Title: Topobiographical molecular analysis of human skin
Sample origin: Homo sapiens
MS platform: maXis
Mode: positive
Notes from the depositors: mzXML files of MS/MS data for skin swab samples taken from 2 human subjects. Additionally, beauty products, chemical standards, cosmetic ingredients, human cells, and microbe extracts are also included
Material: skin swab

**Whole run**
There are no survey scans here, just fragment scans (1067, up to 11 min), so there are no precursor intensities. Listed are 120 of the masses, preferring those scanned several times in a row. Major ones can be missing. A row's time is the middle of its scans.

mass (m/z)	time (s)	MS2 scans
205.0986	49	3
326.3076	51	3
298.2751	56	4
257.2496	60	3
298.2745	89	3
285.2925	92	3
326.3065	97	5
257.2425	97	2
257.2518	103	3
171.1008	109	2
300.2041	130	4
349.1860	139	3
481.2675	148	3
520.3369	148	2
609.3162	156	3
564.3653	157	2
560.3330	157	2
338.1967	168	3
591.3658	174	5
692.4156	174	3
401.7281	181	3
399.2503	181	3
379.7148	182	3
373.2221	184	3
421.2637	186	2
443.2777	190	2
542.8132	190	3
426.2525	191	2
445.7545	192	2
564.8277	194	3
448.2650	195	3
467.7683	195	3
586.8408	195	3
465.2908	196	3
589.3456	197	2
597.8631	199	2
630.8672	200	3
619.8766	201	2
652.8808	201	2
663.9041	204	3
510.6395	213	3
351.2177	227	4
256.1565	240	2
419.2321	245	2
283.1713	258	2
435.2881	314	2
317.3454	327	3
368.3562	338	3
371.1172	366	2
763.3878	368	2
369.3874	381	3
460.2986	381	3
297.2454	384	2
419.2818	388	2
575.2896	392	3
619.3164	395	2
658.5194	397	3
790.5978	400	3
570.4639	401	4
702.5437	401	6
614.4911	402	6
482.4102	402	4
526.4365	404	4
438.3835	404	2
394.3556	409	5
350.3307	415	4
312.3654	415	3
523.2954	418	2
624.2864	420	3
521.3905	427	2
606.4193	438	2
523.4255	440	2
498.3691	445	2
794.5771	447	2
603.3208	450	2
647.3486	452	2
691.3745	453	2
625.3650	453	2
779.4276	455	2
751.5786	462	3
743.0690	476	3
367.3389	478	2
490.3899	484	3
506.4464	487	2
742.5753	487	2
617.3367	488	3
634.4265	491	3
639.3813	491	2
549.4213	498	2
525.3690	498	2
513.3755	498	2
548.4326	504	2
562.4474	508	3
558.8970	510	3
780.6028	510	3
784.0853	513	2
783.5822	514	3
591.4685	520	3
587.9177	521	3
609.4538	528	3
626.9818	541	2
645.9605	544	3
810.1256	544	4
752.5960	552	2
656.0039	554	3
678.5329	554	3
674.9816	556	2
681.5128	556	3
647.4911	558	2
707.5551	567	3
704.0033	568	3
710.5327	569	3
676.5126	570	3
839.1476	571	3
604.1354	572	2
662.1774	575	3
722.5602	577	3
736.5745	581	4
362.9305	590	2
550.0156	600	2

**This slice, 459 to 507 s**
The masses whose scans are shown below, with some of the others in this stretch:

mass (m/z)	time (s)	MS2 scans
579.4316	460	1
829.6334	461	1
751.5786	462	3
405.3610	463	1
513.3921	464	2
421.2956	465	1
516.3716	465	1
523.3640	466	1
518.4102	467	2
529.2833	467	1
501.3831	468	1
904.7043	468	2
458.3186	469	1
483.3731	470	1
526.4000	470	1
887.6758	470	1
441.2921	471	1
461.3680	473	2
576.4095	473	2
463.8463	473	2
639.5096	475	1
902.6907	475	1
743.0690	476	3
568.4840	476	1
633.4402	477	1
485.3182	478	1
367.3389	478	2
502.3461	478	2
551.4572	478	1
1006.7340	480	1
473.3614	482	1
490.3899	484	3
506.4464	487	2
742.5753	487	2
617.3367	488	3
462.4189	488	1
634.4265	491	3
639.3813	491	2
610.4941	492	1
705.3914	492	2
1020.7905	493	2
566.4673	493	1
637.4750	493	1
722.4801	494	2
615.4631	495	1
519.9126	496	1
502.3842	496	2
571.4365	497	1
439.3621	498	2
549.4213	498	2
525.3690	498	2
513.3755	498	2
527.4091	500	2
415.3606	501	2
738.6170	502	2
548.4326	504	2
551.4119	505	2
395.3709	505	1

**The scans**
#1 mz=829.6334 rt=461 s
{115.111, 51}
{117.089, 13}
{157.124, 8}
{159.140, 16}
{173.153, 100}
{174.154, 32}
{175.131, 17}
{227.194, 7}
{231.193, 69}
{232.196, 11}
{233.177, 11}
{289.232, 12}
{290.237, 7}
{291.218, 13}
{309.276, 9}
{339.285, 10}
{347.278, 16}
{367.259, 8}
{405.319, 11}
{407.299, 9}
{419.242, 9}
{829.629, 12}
Likely formula C43H88O14 ([M+H]+, ion C43H89O14+). Estimated probability 0.89. Likely class: Organooxygen compounds.
Peaks: m/z 115.111 C7H15O+ | m/z 117.089 C6H13O2+ | m/z 173.153 C10H21O2+ | m/z 175.131 C9H19O3+ | m/z 231.193 C13H27O3+ | m/z 289.232 C16H33O4+ | m/z 291.218 C15H31O5+ | m/z 309.276 C20H37O2+ | m/z 339.285 C21H39O3+ | m/z 347.278 C19H39O5+ | m/z 367.259 C25H35O2+ | m/z 405.319 C22H45O6+ | m/z 407.299 C21H43O7+ | m/z 419.242 C24H35O6+ | m/z 829.629 C43H89O14+ (precursor)
Possible structures for C43H88O14 [M+H]+ (probability): CCCCOC(C)COC(C)COC(C)COC(C)COC(C)COC(C)COC(C)COC(C)COC(C)COC(C)COC(C)COC(C)COC(C)CO, p=0.18 | CCCCOCC(C)OCC(C)OCC(C)OCC(C)OCC(C)OCC(C)OCC(C)OCC(C)OCC(C)OCC(C)OCC(C)OCC(C)OCC(C)O (in silico), p=0.08 | CCCCOCCCOCCCOCCCOCCCOCCCOCCCOCCCOCCCOCCCOCCCOCCCOCCCOCCCO, p=0.05 | not listed, p=0.69

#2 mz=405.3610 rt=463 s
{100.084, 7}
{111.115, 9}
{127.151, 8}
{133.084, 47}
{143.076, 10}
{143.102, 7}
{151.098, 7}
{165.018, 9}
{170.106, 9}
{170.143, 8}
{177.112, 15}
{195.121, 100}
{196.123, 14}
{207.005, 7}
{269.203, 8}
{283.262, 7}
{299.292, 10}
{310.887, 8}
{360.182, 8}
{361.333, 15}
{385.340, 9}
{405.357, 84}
Best ion formula, uncertain: C23H49O5+. Estimated probability 0.58.
Peaks: m/z 111.115 C8H15+ | m/z 195.121 C8H19O5+ | m/z 299.292 C19H39O2+ | m/z 361.333 C21H45O4+ loss of C2H4O | m/z 405.357 C23H49O5+ (precursor)
Possible structures for C23H48O5 [M+H]+ (probability): 2-[2-[2-(2-pentadecoxyethoxy)ethoxy]ethoxy]ethanol, CCCCCCCCCCCCCCCOCCOCCOCCOCCO, p=0.29 | not listed, p=0.71

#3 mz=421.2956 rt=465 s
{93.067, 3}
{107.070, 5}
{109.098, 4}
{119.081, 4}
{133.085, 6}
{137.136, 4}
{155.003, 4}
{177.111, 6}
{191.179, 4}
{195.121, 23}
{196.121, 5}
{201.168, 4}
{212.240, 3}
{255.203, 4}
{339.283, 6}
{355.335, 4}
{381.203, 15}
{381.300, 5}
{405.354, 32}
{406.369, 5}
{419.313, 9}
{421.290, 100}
Best ion formula, uncertain: C23H42NaO5+. Another ion of the same compound would help confirm this.

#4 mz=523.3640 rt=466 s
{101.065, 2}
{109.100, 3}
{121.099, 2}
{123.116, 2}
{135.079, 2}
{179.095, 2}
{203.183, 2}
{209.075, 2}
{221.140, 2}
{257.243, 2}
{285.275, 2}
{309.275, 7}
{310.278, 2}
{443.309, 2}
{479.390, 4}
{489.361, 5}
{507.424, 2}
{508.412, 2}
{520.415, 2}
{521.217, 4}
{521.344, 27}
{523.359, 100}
The ion is C28H52NaO7+. Another ion of the same compound would help confirm this.

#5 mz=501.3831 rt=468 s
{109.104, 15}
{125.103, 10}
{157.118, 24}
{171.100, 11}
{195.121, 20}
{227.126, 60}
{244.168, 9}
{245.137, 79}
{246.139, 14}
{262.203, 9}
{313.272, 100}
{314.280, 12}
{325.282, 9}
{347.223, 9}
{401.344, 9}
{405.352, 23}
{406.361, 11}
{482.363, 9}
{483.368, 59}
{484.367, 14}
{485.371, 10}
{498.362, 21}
Best ion formula, uncertain: C28H53O7+. Another ion of the same compound would help confirm this. Estimated probability 0.85.
Peaks: m/z 171.100 C9H15O3+ | m/z 195.121 C8H19O5+ | m/z 227.126 C12H19O4+ | m/z 245.137 C12H21O5+ | m/z 313.272 C19H37O3+ | m/z 401.344 C27H45O2+ | m/z 405.352 C23H49O5+ loss of C5H4O2 | m/z 483.368 C28H51O6+ loss of H2O

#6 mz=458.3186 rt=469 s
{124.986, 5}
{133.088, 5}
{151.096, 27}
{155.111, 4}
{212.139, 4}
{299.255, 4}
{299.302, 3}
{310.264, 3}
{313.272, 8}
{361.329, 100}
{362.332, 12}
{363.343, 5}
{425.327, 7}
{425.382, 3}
Tentatively 2-[2-(2-pentadecoxyethoxy)ethoxy]ethyl hydrogen sulfate, CCCCCCCCCCCCCCCOCCOCCOCCOS(=O)(=O)O or a related isomer (C21H44O7S, [M+NH4]+). A better scan would help confirm this. Estimated probability 0.51.
Peaks: m/z 151.096 C6H15O4+ | m/z 299.255 C18H35O3+ | m/z 313.272 C19H37O3+ | m/z 361.329 C21H45O4+ loss of H3NO3S

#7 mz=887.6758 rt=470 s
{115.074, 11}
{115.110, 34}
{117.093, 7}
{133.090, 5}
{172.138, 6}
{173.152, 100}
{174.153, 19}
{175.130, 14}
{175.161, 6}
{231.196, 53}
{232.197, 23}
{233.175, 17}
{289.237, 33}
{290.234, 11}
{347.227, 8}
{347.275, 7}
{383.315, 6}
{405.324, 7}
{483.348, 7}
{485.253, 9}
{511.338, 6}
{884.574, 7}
Best ion formula, uncertain: C46H95O15+. Estimated probability 0.73. Likely class: Organooxygen compounds.
Peaks: m/z 115.074 C6H11O2+ | m/z 115.110 C7H15O+ | m/z 173.152 C10H21O2+ | m/z 231.196 C13H27O3+ | m/z 233.175 C12H25O4+ | m/z 289.237 C16H33O4+ | m/z 383.315 C23H43O4+
Possible structures for C46H94O15 [M+H]+ (probability): CCCCOCC(C)OCC(C)OCC(C)OCC(C)OCC(C)OCC(C)OCC(C)OCC(C)OCC(C)OCC(C)OCC(C)OCC(C)OCC(C)OCC(C)O, p=0.32 | CCCCOC(C)COC(C)COC(C)COC(C)COC(C)COC(C)COC(C)COC(C)COC(C)COC(C)COC(C)COC(C)COC(C)COC(C)CO, p=0.27 | not listed, p=0.41

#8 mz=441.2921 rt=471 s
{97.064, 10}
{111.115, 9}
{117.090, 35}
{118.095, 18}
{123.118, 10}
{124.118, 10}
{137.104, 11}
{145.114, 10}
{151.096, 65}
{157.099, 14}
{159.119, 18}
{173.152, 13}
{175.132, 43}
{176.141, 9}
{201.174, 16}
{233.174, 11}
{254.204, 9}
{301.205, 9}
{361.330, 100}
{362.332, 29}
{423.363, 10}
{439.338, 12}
Likely formula C21H44O7S ([M+H]+, ion C21H45O7S+). A better scan would help confirm this. Estimated probability 0.74.
Peaks: m/z 97.064 C6H9O+ | m/z 111.115 C8H15+ | m/z 117.090 C6H13O2+ | m/z 123.118 C9H15+ | m/z 151.096 C6H15O4+ | m/z 157.099 C12H13+ | m/z 159.119 C9H19S+ | m/z 173.152 C10H21O2+ | m/z 175.132 C9H19O3+ | m/z 233.174 C12H25O4+ | m/z 361.330 C21H45O4+ loss of SO3
Possible structures for C21H44O7S [M+H]+ (probability): 2-[2-(2-pentadecoxyethoxy)ethoxy]ethyl hydrogen sulfate, CCCCCCCCCCCCCCCOCCOCCOCCOS(=O)(=O)O, p=0.44 | not listed, p=0.56

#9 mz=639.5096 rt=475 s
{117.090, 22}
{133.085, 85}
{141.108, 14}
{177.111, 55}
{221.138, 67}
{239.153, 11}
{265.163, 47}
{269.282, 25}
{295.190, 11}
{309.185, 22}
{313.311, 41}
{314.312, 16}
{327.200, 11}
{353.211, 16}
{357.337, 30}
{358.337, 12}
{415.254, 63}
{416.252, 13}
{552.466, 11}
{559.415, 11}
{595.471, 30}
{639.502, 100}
Best ion formula, uncertain: C34H71O10+. A better scan would help confirm this. Estimated probability 0.59.
Peaks: m/z 117.090 C6H13O2+ | m/z 265.163 C12H25O6+ | m/z 269.282 C18H37O+ | m/z 295.190 C17H27O4+ | m/z 313.311 C20H41O2+ | m/z 327.200 C14H31O8+ | m/z 353.211 C16H33O8+ | m/z 357.337 C22H45O3+ | m/z 415.254 C18H39O10+ | m/z 559.415 C31H59O8+ | m/z 595.471 C32H67O9+ loss of C2H4O | m/z 639.502 C34H71O10+ (precursor)
Possible structures for C34H70O10 [M+H]+ (probability): CCCCCCCCCCCCCCCCOCCOCCOCCOCCOCCOCCOCCOCCOCCO, p=0.17 | CC(C)(C)OCCCCCCCCCCCCCCOCCOCCOCCOCCOCCOCCOCCOCCO, p=0.03 | not listed, p=0.80

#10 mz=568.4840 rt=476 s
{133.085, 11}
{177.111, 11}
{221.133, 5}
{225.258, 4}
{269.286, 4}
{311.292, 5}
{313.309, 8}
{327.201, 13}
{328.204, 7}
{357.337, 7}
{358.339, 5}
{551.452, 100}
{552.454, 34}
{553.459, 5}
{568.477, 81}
Tentatively CCCCCCCCCCCCCCCCOCCOCCOCCOCCOCCOCCOCCO or a related isomer (C30H62O8, [M+NH4]+). Estimated probability 0.50. Likely class: Organooxygen compounds.
Peaks: m/z 311.292 C20H39O2+ | m/z 327.201 C14H31O8+ | m/z 551.452 C30H63O8+ loss of NH3 | m/z 568.477 C30H66NO8+ (precursor)

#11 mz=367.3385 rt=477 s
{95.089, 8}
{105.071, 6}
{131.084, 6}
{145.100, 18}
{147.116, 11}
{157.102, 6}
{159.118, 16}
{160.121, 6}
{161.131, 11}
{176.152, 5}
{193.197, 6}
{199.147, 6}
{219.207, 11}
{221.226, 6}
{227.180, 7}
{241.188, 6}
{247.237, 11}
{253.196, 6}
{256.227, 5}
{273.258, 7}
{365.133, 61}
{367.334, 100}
Best ion formula, uncertain: C27H43+. A better scan would help confirm this.

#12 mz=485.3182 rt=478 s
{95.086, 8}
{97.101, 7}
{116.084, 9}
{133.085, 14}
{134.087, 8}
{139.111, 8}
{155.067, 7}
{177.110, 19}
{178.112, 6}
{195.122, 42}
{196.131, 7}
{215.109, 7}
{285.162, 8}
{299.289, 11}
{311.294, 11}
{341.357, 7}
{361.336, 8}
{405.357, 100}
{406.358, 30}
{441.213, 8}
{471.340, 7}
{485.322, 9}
Likely formula C23H48O8S ([M+H]+, ion C23H49O8S+). A better scan would help confirm this. Estimated probability 0.80.
Peaks: m/z 95.086 C7H11+ | m/z 97.101 C7H13+ | m/z 133.085 C6H13O3+ | m/z 139.111 C9H15O+ | m/z 177.110 C8H17O4+ | m/z 195.122 C8H19O5+ | m/z 215.109 C11H19O2S+ | m/z 299.289 C19H39O2+ | m/z 311.294 C20H39O2+ | m/z 405.357 C23H49O5+ loss of SO3
Possible structures for C23H48O8S [M+H]+ (probability): CCCCCCCCCCCCCCCOCCOCCOCCOCCOS(=O)(=O)O, p=0.37 | not listed, p=0.63

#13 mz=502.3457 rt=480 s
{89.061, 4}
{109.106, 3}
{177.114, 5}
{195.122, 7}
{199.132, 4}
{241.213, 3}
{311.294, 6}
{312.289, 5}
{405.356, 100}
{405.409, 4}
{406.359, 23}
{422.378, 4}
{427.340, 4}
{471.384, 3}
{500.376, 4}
Appears at about the same time as scan 12, and the two masses fit one molecule, C23H48O8S, as [M+H]+ there and [M+NH4]+ here. That would make the ion C23H52NO8S+.
Peaks: m/z 195.122 C8H19O5+ | m/z 199.132 C11H19O3+ | m/z 311.294 C20H39O2+ | m/z 405.356 C23H49O5+ loss of H3NO3S
Possible structures for C23H48O8S [M+NH4]+ (probability): CCCCCCCCCCCCCCCOCCOCCOCCOCCOS(=O)(=O)O, p=0.53 | not listed, p=0.47

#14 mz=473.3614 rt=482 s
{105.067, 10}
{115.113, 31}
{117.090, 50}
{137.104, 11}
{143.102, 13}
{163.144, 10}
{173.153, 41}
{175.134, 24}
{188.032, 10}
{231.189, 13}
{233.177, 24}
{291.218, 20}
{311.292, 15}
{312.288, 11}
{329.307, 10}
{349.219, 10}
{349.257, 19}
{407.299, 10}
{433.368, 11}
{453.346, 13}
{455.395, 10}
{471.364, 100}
Best ion formula, uncertain: C30H49O4+. A better scan would help confirm this.

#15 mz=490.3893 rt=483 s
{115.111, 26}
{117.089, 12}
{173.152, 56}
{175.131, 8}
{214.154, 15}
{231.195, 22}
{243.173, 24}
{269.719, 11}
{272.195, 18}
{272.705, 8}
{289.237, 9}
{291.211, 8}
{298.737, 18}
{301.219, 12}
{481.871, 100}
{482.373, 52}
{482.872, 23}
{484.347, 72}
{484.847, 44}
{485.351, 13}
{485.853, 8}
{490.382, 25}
Best ion formula, uncertain: C30H52NO4+. A better scan would help confirm this. Some main peaks are unassigned, so the spectrum may be mixed.

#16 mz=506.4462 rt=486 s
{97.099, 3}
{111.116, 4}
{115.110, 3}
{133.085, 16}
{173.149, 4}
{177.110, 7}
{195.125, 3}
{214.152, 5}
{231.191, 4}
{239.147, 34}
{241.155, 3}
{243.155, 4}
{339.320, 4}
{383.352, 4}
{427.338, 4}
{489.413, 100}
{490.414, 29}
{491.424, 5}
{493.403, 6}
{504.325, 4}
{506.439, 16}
Tentatively CCCCCCCCC=CCCCCCCCCOCCOCCOCCOCCOCCO or a related isomer (C28H56O6, [M+NH4]+). Estimated probability 0.57.
Peaks: m/z 111.116 C8H15+ | m/z 239.147 C10H23O6+ | m/z 489.413 C28H57O6+ loss of NH3 | m/z 506.439 C28H60NO6+ (precursor)

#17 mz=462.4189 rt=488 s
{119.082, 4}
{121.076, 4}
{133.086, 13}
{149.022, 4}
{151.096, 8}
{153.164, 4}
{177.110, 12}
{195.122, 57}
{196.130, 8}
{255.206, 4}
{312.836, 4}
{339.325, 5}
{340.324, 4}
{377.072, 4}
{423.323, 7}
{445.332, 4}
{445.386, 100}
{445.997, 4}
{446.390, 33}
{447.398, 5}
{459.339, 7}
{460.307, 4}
Tentatively 2-[2-[2-(2-octadec-9-enoxyethoxy)ethoxy]ethoxy]ethanol, CCCCCCCCC=CCCCCCCCCOCCOCCOCCOCCO or a related isomer (C26H52O5, [M+NH4]+). Estimated probability 0.63. Likely class: Organooxygen compounds.
Peaks: m/z 151.096 C6H15O4+ | m/z 153.164 C11H21+ | m/z 195.122 C8H19O5+ | m/z 196.130 C11H18NO2+ | m/z 445.386 C26H53O5+ loss of NH3

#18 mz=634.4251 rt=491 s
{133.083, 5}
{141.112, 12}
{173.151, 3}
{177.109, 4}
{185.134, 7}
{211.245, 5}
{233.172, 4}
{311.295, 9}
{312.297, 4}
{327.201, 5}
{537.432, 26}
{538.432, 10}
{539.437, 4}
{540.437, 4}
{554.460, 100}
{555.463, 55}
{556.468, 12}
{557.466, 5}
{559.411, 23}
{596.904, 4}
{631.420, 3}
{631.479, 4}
Best ion formula, uncertain: C29H64NO11S+. A better scan would help confirm this.

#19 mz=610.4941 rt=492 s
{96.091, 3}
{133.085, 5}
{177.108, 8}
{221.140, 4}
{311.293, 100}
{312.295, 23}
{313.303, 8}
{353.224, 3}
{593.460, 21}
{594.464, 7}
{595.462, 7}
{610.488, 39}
Tentatively CCCCCCCCCCCCCCCCCC(=O)OCCOCCOCCOCCOCCOCCOCCO or a related isomer (C32H64O9, [M+NH4]+). Estimated probability 0.54. Likely class: Fatty Acyls.
Peaks: m/z 311.293 C20H39O2+ | m/z 593.460 C32H65O9+ loss of NH3 | m/z 610.488 C32H68NO9+ (precursor)

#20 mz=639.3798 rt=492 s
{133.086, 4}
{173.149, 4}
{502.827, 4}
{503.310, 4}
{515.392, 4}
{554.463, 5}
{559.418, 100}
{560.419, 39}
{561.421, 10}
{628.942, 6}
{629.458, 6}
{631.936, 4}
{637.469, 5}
Likely formula C29H60O11S ([M+Na]+, ion C29H60NaO11S+). Estimated probability 0.84.
Peaks: m/z 515.392 C27H56NaO7+ | m/z 559.418 C29H60NaO8+ loss of SO3
Possible structures for C29H60O11S [M+Na]+ (probability): CCCCCCCCCCCCCCCOCCOCCOCCOCCOCCOCCOCCOS(=O)(=O)O (in silico), p=0.20 | not listed, p=0.80

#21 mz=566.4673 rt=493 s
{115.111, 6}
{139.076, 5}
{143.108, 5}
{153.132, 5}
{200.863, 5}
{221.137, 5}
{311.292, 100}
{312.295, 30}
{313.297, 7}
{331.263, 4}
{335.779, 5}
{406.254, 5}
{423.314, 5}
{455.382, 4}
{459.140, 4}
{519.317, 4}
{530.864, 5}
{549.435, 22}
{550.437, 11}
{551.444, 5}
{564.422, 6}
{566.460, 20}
Tentatively CCCCCCCCCCCCCCCCCC(=O)OCCOCCOCCOCCOCCOCCO or a related isomer (C30H60O8, [M+NH4]+). Estimated probability 0.60. Likely class: Fatty Acyls. A better scan would help confirm this.
Peaks: m/z 115.111 C7H15O+ | m/z 139.076 C8H11O2+ | m/z 311.292 C20H39O2+ | m/z 549.435 C30H61O8+ loss of NH3 | m/z 566.460 C30H64NO8+ (precursor)

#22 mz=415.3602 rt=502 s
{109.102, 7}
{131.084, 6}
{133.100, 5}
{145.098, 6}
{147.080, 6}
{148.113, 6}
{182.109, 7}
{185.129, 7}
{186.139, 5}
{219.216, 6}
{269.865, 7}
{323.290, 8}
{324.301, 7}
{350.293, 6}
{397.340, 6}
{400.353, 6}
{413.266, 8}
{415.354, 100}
Best ion formula, uncertain: C28H47O2+. A better scan would help confirm this. Estimated probability 0.75.
Peaks: m/z 109.102 C8H13+ | m/z 131.084 C10H11+ | m/z 133.100 C10H13+ | m/z 147.080 C10H11O+ | m/z 323.290 C21H39O2+ loss of C7H8 | m/z 397.340 C28H45O+ loss of H2O | m/z 415.354 C28H47O2+ (precursor)
Possible structures for C28H46O2 [M+H]+ (probability): zymosterol intermediate 1a, CC(C)=CCCC(C)C1CCC2C3=C(CCC21C)C1(C)CCC(O)C(CO)C1CC3, p=0.15 | 24-methylenecholest-4-ene-3beta,6beta-diol, C=C(CCC(C)C1CCC2C3CC(O)C4=CC(O)CCC4(C)C3CCC12C)C(C)C, p=0.04 | not listed, p=0.81

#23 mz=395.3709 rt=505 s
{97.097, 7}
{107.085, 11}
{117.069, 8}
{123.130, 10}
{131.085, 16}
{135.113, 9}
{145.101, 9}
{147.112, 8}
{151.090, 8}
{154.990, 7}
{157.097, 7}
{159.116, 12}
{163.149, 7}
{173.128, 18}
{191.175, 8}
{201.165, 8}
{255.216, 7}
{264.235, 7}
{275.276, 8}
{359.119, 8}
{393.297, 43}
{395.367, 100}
Best ion formula, uncertain: C29H47+. A better scan would help confirm this.

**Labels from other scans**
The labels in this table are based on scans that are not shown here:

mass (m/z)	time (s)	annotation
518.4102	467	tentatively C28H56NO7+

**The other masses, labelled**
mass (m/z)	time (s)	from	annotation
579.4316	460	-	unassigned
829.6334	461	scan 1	probably C43H88O14 [M+H]+
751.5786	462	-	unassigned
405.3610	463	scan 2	tentatively C23H49O5+
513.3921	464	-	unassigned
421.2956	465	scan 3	tentatively C23H42NaO5+
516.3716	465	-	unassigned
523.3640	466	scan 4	probably C28H52NaO7+
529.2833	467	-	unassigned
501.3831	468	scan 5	tentatively C28H53O7+
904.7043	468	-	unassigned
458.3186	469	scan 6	tentatively 2-[2-(2-pentadecoxyethoxy)ethoxy]ethyl hydrogen sulfate or an isomer, C21H44O7S [M+NH4]+, usually a lab contaminant
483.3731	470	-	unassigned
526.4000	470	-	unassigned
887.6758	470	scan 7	tentatively C46H95O15+
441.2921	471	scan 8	probably C21H44O7S [M+H]+
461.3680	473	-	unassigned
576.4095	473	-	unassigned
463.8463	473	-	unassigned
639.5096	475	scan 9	tentatively C34H71O10+
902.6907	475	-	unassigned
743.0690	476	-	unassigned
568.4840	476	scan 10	tentatively CCCCCCCCCCCCCCCCOCCOCCOCCOCCOCCOCCOCCO or an isomer, C30H62O8 [M+NH4]+, usually a lab contaminant
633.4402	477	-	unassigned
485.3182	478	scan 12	probably C23H48O8S [M+H]+
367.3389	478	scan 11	tentatively C27H43+
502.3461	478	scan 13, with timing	probably [M+NH4]+ of the molecule that gives 485.3182 (C23H48O8S)
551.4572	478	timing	probably [M+H]+ of the molecule that gives 568.4840 (tentatively CCCCCCCCCCCCCCCCOCCOCCOCCOCCOCCOCCOCCO or an isomer), usually a lab contaminant
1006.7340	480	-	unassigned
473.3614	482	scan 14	tentatively C30H49O4+
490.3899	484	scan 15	tentatively C30H52NO4+ (the spectrum may be mixed)
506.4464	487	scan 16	tentatively CCCCCCCCC=CCCCCCCCCOCCOCCOCCOCCOCCO or an isomer, C28H56O6 [M+NH4]+, usually a lab contaminant
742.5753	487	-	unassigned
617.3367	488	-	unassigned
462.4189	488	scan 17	tentatively 2-[2-[2-(2-octadec-9-enoxyethoxy)ethoxy]ethoxy]ethanol or an isomer, C26H52O5 [M+NH4]+, usually a lab contaminant
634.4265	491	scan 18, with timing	probably [M+NH4]+ of the molecule that gives 639.3813 (C29H60O11S)
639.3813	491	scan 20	probably C29H60O11S [M+Na]+
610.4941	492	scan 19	tentatively CCCCCCCCCCCCCCCCCC(=O)OCCOCCOCCOCCOCCOCCOCCO or an isomer, C32H64O9 [M+NH4]+, usually a lab contaminant
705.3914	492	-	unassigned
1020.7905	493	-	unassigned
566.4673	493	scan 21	tentatively CCCCCCCCCCCCCCCCCC(=O)OCCOCCOCCOCCOCCOCCO or an isomer, C30H60O8 [M+NH4]+, usually a lab contaminant
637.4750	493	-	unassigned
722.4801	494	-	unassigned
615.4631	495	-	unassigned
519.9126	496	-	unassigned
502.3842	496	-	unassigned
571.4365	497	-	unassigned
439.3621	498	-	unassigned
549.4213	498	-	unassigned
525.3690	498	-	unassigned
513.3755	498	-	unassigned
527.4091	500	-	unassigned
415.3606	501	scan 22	tentatively C28H47O2+
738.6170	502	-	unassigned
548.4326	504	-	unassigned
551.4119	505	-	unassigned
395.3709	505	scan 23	tentatively C29H47+

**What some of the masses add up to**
- At 476 s, 2 masses probably come from one molecule, tentatively CCCCCCCCCCCCCCCCOCCOCCOCCOCCOCCOCCOCCO or an isomer (C30H62O8), usually a lab contaminant: 568.4840 [M+NH4]+ and 551.4572 [M+H]+.
- At 478 s, 2 masses probably come from one molecule, C23H48O8S: 485.3182 [M+H]+ and 502.3461 [M+NH4]+.
- At 491 s, 2 masses probably come from one molecule, C29H60O11S: 639.3813 [M+Na]+ and 634.4265 [M+NH4]+.